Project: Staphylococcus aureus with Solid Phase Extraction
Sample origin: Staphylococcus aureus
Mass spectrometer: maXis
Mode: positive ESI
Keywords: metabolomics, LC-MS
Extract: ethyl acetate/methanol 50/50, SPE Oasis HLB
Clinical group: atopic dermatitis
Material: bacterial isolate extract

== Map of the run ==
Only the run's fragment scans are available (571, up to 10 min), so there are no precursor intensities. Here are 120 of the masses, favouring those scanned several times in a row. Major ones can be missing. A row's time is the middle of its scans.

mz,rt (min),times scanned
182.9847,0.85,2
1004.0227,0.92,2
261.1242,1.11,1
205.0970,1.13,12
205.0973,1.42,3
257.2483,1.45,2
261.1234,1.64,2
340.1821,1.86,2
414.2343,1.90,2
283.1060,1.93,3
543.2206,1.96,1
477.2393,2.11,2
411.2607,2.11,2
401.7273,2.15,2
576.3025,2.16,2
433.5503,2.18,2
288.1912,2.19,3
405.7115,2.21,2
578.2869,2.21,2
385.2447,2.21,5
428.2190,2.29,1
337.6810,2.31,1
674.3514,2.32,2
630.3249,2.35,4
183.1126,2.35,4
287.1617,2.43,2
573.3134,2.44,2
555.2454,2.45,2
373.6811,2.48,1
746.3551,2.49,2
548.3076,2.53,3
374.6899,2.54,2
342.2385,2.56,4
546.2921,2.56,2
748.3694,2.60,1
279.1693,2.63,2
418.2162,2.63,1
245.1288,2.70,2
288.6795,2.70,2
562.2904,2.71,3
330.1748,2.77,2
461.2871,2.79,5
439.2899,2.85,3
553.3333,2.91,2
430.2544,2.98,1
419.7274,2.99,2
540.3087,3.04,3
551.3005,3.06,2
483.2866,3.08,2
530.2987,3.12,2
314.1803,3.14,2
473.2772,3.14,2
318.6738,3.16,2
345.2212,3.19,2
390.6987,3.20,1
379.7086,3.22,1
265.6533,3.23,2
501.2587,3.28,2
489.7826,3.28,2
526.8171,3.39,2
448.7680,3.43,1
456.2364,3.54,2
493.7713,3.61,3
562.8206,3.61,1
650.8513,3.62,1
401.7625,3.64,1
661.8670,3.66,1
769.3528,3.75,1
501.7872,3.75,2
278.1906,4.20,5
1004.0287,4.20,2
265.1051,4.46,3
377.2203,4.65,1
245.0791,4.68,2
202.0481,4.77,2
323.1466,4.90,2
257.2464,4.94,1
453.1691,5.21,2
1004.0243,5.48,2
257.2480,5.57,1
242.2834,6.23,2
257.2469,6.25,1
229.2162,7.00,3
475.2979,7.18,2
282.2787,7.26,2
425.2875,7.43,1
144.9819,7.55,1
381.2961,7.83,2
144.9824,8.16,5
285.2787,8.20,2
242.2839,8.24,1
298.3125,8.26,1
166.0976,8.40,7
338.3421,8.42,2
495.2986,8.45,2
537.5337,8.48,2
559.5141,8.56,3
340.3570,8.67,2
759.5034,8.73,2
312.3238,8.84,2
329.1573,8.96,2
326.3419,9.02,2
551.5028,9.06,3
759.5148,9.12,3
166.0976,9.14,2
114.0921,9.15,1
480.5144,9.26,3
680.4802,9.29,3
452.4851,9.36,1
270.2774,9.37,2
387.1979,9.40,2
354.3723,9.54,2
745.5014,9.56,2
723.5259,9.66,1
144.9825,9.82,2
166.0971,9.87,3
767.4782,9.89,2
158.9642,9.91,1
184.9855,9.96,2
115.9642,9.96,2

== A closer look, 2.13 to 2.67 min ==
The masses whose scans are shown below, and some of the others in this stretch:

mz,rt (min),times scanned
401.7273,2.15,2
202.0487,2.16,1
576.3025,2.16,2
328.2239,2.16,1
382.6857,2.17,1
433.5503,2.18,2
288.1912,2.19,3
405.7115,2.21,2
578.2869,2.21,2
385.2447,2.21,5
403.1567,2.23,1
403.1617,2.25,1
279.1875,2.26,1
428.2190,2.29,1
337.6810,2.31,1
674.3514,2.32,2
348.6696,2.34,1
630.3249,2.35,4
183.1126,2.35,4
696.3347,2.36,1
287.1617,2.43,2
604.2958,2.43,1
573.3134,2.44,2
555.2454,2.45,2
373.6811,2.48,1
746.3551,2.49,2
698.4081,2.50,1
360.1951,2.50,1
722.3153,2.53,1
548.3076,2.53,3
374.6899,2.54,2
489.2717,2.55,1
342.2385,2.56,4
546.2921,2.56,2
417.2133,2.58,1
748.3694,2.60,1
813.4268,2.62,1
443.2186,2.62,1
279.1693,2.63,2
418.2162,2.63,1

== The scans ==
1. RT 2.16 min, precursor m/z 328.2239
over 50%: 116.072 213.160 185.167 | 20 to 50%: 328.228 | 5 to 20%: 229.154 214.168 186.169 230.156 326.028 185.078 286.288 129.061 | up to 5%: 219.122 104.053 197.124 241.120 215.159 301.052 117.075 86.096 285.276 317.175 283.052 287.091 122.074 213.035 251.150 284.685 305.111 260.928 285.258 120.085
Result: Likely formula C16H29N3O4 ([M+H]+, ion C16H30N3O4+). (p = 0.97). Class: Carboxylic acids and derivatives.
Structure candidates for C16H29N3O4 [M+H]+, most likely first:
Val-Ile-Pro, CCC(C)C(NC(=O)C(N)C(C)C)C(=O)N1CCCC1C(=O)O, p=4%
Val-Leu-Pro, CC(C)CC(NC(=O)C(N)C(C)C)C(=O)N1CCCC1C(=O)O, p=4%
Ile-Val-Pro, CCC(C)C(N)C(=O)NC(C(=O)N1CCCC1C(=O)O)C(C)C, p=3%
none of these, p=89%
Peak formulas, by exact mass:
241.120 C11H17N2O4+
229.154 C11H21N2O3+
213.160 C11H21N2O2+
116.072 C5H10NO2+

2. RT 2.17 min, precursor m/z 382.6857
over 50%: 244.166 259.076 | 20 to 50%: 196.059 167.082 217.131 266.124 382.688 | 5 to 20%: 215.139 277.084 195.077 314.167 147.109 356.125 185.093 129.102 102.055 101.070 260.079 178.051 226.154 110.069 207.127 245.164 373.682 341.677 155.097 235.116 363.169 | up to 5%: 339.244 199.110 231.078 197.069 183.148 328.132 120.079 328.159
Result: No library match. Formula: undetermined. By mass alone: 102.055 C4H8NO2+, 101.070 C4H9N2O+.

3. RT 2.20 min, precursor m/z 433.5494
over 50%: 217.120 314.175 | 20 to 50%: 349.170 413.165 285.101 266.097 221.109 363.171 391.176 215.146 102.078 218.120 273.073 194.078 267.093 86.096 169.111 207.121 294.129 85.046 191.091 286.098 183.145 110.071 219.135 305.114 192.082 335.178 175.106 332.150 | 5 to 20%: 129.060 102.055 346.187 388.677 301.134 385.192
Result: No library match. Formula: undetermined. By mass alone: 102.055 C4H8NO2+, 86.096 C5H12N+. Possible markers: 86.096 (leucine or isoleucine immonium).

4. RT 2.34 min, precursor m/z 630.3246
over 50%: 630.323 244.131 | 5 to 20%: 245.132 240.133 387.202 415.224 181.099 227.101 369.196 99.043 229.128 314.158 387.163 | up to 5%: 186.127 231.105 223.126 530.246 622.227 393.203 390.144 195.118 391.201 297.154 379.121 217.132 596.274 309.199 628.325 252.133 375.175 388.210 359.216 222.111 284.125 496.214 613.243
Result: Likely formula C30H43N7O8 ([M+H]+, ion C30H44N7O8+). (p = 0.92). Class: Polypeptides. This scan alone may not settle the call.
Structure candidates for C30H43N7O8 [M+H]+, most likely first:
NCCCCC(NC(=O)C1CCC(=O)N1)C(=O)NC(Cc1ccccc1)C(=O)N1CCCC1C(=O)NC(CCC(N)=O)C(=O)O (in silico), p=21%
none of these, p=79%
Peak formulas, by exact mass:
630.323 C30H44N7O8+ (precursor)
596.274 C29H38N7O7+
379.121 C16H19N4O7+
369.196 C13H29N4O8+
240.133 C11H18N3O3+
229.128 C9H17N4O3+
217.132 C13H17N2O+
186.127 C13H16N+
181.099 C14H13+
99.043 C5H7O2+

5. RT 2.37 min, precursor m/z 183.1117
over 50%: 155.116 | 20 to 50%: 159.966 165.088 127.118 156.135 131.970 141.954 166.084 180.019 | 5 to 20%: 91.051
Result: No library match. Formula: undetermined. Neutral losses: NH3 to 166.084, CO to 155.116.

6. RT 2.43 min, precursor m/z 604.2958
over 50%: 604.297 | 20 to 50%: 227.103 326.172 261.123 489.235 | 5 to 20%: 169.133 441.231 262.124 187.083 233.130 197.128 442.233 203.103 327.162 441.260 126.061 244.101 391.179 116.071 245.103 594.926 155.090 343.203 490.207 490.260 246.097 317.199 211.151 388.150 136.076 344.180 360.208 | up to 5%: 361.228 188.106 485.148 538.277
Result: Tentative composition C29H42N5O9+. (p = 0.58).
Structure candidates for C29H41N5O9 [M+H]+, most likely first:
beta-casochemotide-1, CC(C)C(NC(=O)C1CCCN1C(=O)C(N)Cc1ccc(O)cc1)C(=O)NC(CCC(=O)O)C(=O)N1CCCC1C(=O)O, p=20%
none of these, p=80%
Peak formulas, by exact mass:
604.297 C29H42N5O9+ (precursor)
538.277 C26H40N3O9+
490.260 C24H36N5O6+
489.235 C24H33N4O7+
442.233 C24H32N3O5+
391.179 C15H27N4O8+
388.150 C19H22N3O6+
344.180 C15H26N3O6+
227.103 C10H15N2O4+
203.103 C8H15N2O4+
197.128 C10H17N2O2+
188.106 C12H14NO+
169.133 C9H17N2O+
155.090 C6H11N4O+
136.076 C8H10NO+
116.071 C5H10NO2+

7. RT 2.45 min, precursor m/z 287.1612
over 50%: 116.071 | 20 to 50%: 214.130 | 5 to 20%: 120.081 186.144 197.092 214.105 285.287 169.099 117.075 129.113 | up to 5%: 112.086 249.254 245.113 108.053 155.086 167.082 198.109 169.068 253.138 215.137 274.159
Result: Tentative composition C13H23N2O5+. This scan alone may not settle the call. (p = 0.73).
Peak formulas, by exact mass:
245.113 C10H17N2O5+
214.105 C10H16NO4+
197.092 C9H13N2O3+
167.082 C8H11N2O2+
155.086 C12H11+
120.081 C8H10N+
116.071 C5H10NO2+

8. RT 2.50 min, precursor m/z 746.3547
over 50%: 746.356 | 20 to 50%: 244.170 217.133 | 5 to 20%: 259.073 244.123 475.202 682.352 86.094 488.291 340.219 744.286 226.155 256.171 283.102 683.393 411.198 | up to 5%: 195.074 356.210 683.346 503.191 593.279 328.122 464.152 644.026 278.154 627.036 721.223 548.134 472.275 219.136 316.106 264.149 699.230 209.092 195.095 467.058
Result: Likely formula C35H51N7O9S ([M+H]+, ion C35H52N7O9S+). This scan alone may not settle the call. (p = 0.82).
Structure candidates for C35H51N7O9S [M+H]+, most likely first:
CS(=O)CCC(NC(=O)C1CCC(=O)N1)C(=O)N1CCCC1C(=O)NC(Cc1ccccc1)C(=O)N1CCCC1C(=O)NC(CCCCN)C(=O)O (in silico), p=18%
none of these, p=82%
Peak formulas, by exact mass:
746.356 C35H52N7O9S+ (precursor)
467.058 C16H15N6O9S+
226.155 C11H20N3O2+
217.133 C13H17N2O+
209.092 C10H13N2O3+
195.095 C10H15N2S+
195.074 C9H11N2O3+

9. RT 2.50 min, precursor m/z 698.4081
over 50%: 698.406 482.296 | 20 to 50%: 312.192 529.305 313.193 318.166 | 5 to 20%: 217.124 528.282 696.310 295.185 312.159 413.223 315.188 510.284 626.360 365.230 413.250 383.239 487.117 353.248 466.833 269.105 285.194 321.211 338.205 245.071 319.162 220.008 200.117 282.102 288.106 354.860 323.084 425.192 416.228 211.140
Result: Likely formula C32H55N7O10 ([M+H]+, ion C32H56N7O10+). (p = 0.89). Class: Polypeptides. This scan alone may not settle the call.
Peak formulas, by exact mass:
698.406 C32H56N7O10+ (precursor)
528.282 C26H42NO10+
425.192 C20H29N2O8+
321.211 C13H29N4O5+
211.140 C6H19N4O4+
200.117 C12H14N3+

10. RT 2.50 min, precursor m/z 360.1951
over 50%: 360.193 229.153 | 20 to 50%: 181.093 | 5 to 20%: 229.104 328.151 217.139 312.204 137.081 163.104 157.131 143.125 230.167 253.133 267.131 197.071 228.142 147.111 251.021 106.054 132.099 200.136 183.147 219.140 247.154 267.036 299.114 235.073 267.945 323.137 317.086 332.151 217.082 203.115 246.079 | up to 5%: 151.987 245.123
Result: Tentative composition C19H26N3O4+. This scan alone may not settle the call. (p = 0.66).
Structure candidates for C19H25N3O4 [M+H]+, most likely first:
Pro-Phe-Pro, O=C(NC(Cc1ccccc1)C(=O)N1CCCC1C(=O)O)C1CCCN1, p=43%
Phe-Pro-Pro, NC(Cc1ccccc1)C(=O)N1CCCC1C(=O)N1CCCC1C(=O)O, p=5%
none of these, p=52%
Peak formulas, by exact mass:
360.193 C19H26N3O4+ (precursor)
267.131 C13H19N2O4+
253.133 C16H17N2O+
229.153 C11H21N2O3+
197.071 C12H9N2O+
183.147 C10H19N2O+
147.111 C6H15N2O2+
137.081 C5H13O4+

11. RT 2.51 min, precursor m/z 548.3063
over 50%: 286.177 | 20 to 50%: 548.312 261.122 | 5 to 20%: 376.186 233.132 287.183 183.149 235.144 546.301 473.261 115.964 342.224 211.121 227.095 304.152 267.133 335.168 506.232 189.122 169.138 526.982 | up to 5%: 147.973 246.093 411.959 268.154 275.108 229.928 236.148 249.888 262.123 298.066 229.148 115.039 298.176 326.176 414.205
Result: Likely formula C27H41N5O7 ([M+H]+, ion C27H42N5O7+). (p = 0.93). Class: Polypeptides. This scan alone may not settle the call.
Structure candidates for C27H41N5O7 [M+H]+, most likely first:
CC(C)CC(NC(=O)C1CCCN1C(=O)C(NC(=O)C(N)Cc1ccc(O)cc1)C(C)C)C(=O)NCC(=O)O (in silico), p=8%
CCC(C)C(NC(=O)C1CCCN1C(=O)C(NC(=O)C(N)Cc1ccc(O)cc1)C(C)C)C(=O)NCC(=O)O (in silico), p=3%
none of these, p=89%
Peak formulas, by exact mass:
548.312 C27H42N5O7+ (precursor)
473.261 C26H37N2O6+
335.168 C16H23N4O4+
326.176 C20H24NO3+
275.108 C19H15O2+
267.133 C13H19N2O4+
261.122 C14H17N2O3+
246.093 C17H12NO+
235.144 C13H19N2O2+
233.132 C18H17+
211.121 C14H15N2+
189.122 C8H17N2O3+
183.149 C10H19N2O+
115.039 C5H7O3+

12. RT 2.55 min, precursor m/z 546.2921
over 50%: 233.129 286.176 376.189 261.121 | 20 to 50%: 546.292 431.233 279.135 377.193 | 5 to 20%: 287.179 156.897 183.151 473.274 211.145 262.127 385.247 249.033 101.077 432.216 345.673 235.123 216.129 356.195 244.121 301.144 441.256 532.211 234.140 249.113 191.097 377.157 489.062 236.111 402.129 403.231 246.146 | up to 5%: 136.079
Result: Likely formula C27H39N5O7 ([M+H]+, ion C27H40N5O7+). This scan alone may not settle the call. (p = 0.81).
Peak formulas, by exact mass:
546.292 C27H40N5O7+ (precursor)
473.274 C25H37N4O5+
441.256 C22H37N2O7+
403.231 C21H31N4O4+
402.129 C19H20N3O7+
377.157 C20H25O7+
301.144 C18H21O4+
244.121 C12H14N5O+
235.123 C16H15N2+
211.145 C11H19N2O2+

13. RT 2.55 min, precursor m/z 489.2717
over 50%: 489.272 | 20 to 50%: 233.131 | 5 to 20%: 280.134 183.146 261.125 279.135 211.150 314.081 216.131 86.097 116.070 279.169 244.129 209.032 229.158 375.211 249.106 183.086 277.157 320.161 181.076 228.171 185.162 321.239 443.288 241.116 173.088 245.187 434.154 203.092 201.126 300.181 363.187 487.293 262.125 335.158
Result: [M+H]+ of C25H36N4O6; a weak lead is CC(C)CC(N)C(=O)N1CCCC1C(=O)NC(Cc1ccc(O)cc1)C(=O)N1CCCC1C(=O)O or something close to it. (p = 0.51). Class: Polypeptides. This scan alone may not settle the call.
Structure candidates for C25H36N4O6 [M+H]+, most likely first:
CC(C)CC(N)C(=O)N1CCCC1C(=O)NC(Cc1ccc(O)cc1)C(=O)N1CCCC1C(=O)O, p=27%
CCC(C)C(N)C(=O)N1CCCC1C(=O)NC(Cc1ccc(O)cc1)C(=O)N1CCCC1C(=O)O (in silico), p=4%
none of these, p=69%
Peak formulas, by exact mass:
489.272 C25H37N4O6+ (precursor)
363.187 C19H27N2O5+
335.158 C17H23N2O5+
320.161 C16H22N3O4+
300.181 C15H26NO5+
280.134 C18H18NO2+
279.169 C15H23N2O3+
277.157 C20H21O+
262.125 C11H20NO6+
249.106 C9H17N2O6+
233.131 C18H17+
229.158 C16H21O+
216.131 C9H18N3O3+
211.150 C16H19+
201.126 C14H17O+
185.162 C10H21N2O+
181.076 C12H9N2+
116.070 C5H10NO2+
86.097 C5H12N+

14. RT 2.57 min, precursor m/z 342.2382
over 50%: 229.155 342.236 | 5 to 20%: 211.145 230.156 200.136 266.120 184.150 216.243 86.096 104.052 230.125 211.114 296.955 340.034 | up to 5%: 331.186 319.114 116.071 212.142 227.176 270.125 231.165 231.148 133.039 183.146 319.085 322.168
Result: Likely diprotin A, CCC(C)C(N)C(=O)N1CCCC1C(=O)NC(C(=O)O)C(C)CC or a close isomer (C17H31N3O4, [M+H]+). (p = 0.87). Class: Carboxylic acids and derivatives. This scan alone may not settle the call.
Structure candidates for C17H31N3O4 [M+H]+, most likely first:
diprotin A, CCC(C)C(N)C(=O)N1CCCC1C(=O)NC(C(=O)O)C(C)CC, p=29%
Leu-Pro-Ile, CCC(C)C(NC(=O)C1CCCN1C(=O)C(N)CC(C)C)C(=O)O, p=6%
Ile-Pro-Leu, CCC(C)C(N)C(=O)N1CCCC1C(=O)NC(CC(C)C)C(=O)O, p=3%
Leu-Pro-Leu, CC(C)CC(N)C(=O)N1CCCC1C(=O)NC(CC(C)C)C(=O)O, p=3%
none of these, p=59%
Peak formulas, by exact mass:
342.236 C17H32N3O4+ (precursor)
229.155 C11H21N2O3+
227.176 C12H23N2O2+
212.142 C15H18N+
116.071 C5H10NO2+
86.096 C5H12N+

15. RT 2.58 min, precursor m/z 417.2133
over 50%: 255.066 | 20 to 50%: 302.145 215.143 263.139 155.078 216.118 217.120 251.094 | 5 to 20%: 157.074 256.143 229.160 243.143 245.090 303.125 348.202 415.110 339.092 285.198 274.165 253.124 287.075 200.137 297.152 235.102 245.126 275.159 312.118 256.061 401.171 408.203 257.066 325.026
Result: Likely formula C21H28N4O5 ([M+H]+, ion C21H29N4O5+). (p = 0.91). Class: Polypeptides. This scan alone may not settle the call.
Structure candidates for C21H28N4O5 [M+H]+, most likely first:
NCC(=O)N1CCCC1C(=O)NC(Cc1ccccc1)C(=O)N1CCCC1C(=O)O (in silico), p=14%
none of these, p=86%
Peak formulas, by exact mass:
297.152 C13H21N4O4+
287.075 C13H11N4O4+
275.159 C12H23N2O5+
274.165 C13H24NO5+
263.139 C14H19N2O3+
257.066 C12H9N4O3+
256.143 C15H18N3O+
256.061 C14H10NO4+
255.066 C15H11O4+
253.124 C17H17O2+
245.090 C13H13N2O3+
243.143 C10H19N4O3+
235.102 C7H15N4O5+
229.160 C16H21O+
215.143 C15H19O+
200.137 C9H18N3O2+
157.074 C10H9N2+

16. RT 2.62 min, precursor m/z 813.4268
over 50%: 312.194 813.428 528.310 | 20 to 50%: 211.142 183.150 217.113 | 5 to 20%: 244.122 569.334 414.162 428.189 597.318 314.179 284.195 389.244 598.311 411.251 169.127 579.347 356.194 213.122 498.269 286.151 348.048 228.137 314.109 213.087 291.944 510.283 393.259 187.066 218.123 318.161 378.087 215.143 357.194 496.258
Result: Tentative composition C36H61N8O13+. This scan alone may not settle the call. (p = 0.61).
Peak formulas, by exact mass:
813.428 C36H61N8O13+ (precursor)
284.195 C14H26N3O3+
244.122 C5H18N5O6+
228.137 C15H18NO+
218.123 C7H16N5O3+
215.143 C15H19O+
183.150 C10H19N2O+

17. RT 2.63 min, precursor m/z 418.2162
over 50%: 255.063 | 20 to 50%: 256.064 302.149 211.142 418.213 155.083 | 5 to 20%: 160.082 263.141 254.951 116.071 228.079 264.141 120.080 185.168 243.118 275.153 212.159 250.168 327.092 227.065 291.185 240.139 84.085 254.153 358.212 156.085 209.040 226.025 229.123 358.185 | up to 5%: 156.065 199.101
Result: Likely formula C21H28N4O5 ([M+H]+, ion C21H29N4O5+). The selected precursor is its M+1 isotope peak. (p = 0.80)

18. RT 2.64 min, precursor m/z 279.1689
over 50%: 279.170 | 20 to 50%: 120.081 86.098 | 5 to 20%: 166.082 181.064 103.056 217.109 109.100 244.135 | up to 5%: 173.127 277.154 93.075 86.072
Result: Likely H-Leu-Phe-OH, CC(C)CC(N)C(=O)NC(Cc1ccccc1)C(=O)O or a close isomer (C15H22N2O3, [M+H]+). (p = 0.71). Class: Carboxylic acids and derivatives.
Structure candidates for C15H22N2O3 [M+H]+, most likely first:
H-Leu-Phe-OH, CC(C)CC(N)C(=O)NC(Cc1ccccc1)C(=O)O, p=50%
H-Ile-Phe, CCC(C)C(N)C(=O)NC(Cc1ccccc1)C(=O)O, p=6%
none of these, p=44%
Peak formulas, by exact mass:
279.170 C15H23N2O3+ (precursor)
244.135 C15H18NO2+
173.127 C8H17N2O2+
120.081 C8H10N+
109.100 C8H13+
103.056 C8H7+
86.098 C5H12N+

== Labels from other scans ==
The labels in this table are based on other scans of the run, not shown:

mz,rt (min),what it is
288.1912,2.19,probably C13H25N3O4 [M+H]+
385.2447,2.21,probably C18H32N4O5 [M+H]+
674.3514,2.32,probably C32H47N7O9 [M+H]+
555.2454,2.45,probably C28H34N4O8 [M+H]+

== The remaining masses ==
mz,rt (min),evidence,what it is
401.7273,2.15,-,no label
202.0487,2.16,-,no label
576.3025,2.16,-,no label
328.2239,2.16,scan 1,probably C16H29N3O4 [M+H]+
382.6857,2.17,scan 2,no label
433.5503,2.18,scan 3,no label
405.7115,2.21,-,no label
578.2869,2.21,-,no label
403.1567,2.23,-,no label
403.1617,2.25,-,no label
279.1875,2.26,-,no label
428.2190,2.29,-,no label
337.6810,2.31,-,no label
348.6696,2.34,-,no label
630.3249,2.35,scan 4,probably C30H43N7O8 [M+H]+
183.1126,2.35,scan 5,no label
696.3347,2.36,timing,probably [M+Na]+ of the molecule that gives 674.3514 (C32H47N7O9)
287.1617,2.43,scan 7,tentatively C13H23N2O5+
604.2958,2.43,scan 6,tentatively C29H42N5O9+
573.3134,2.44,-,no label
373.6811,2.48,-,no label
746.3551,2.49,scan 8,probably C35H51N7O9S [M+H]+
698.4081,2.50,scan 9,probably C32H55N7O10 [M+H]+
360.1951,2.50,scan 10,tentatively C19H26N3O4+
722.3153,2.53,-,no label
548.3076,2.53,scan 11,probably C27H41N5O7 [M+H]+
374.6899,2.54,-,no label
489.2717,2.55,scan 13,"tentatively CC(C)CC(N)C(=O)N1CCCC1C(=O)NC(Cc1ccc(O)cc1)C(=O)N1CCCC1C(=O)O or an isomer, C25H36N4O6 [M+H]+"
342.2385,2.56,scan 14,"likely diprotin A or an isomer, C17H31N3O4 [M+H]+"
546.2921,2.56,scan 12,probably C27H39N5O7 [M+H]+
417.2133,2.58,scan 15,probably C21H28N4O5 [M+H]+
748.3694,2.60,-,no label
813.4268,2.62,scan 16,tentatively C36H61N8O13+
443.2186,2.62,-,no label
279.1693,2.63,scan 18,"likely H-Leu-Phe-OH or an isomer, C15H22N2O3 [M+H]+"
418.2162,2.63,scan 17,perhaps an isotope peak of C21H29N4O5+

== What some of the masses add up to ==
- At 2.32 min, 2 masses probably come from one molecule, C32H47N7O9: 674.3514 [M+H]+ and 696.3347 [M+Na]+.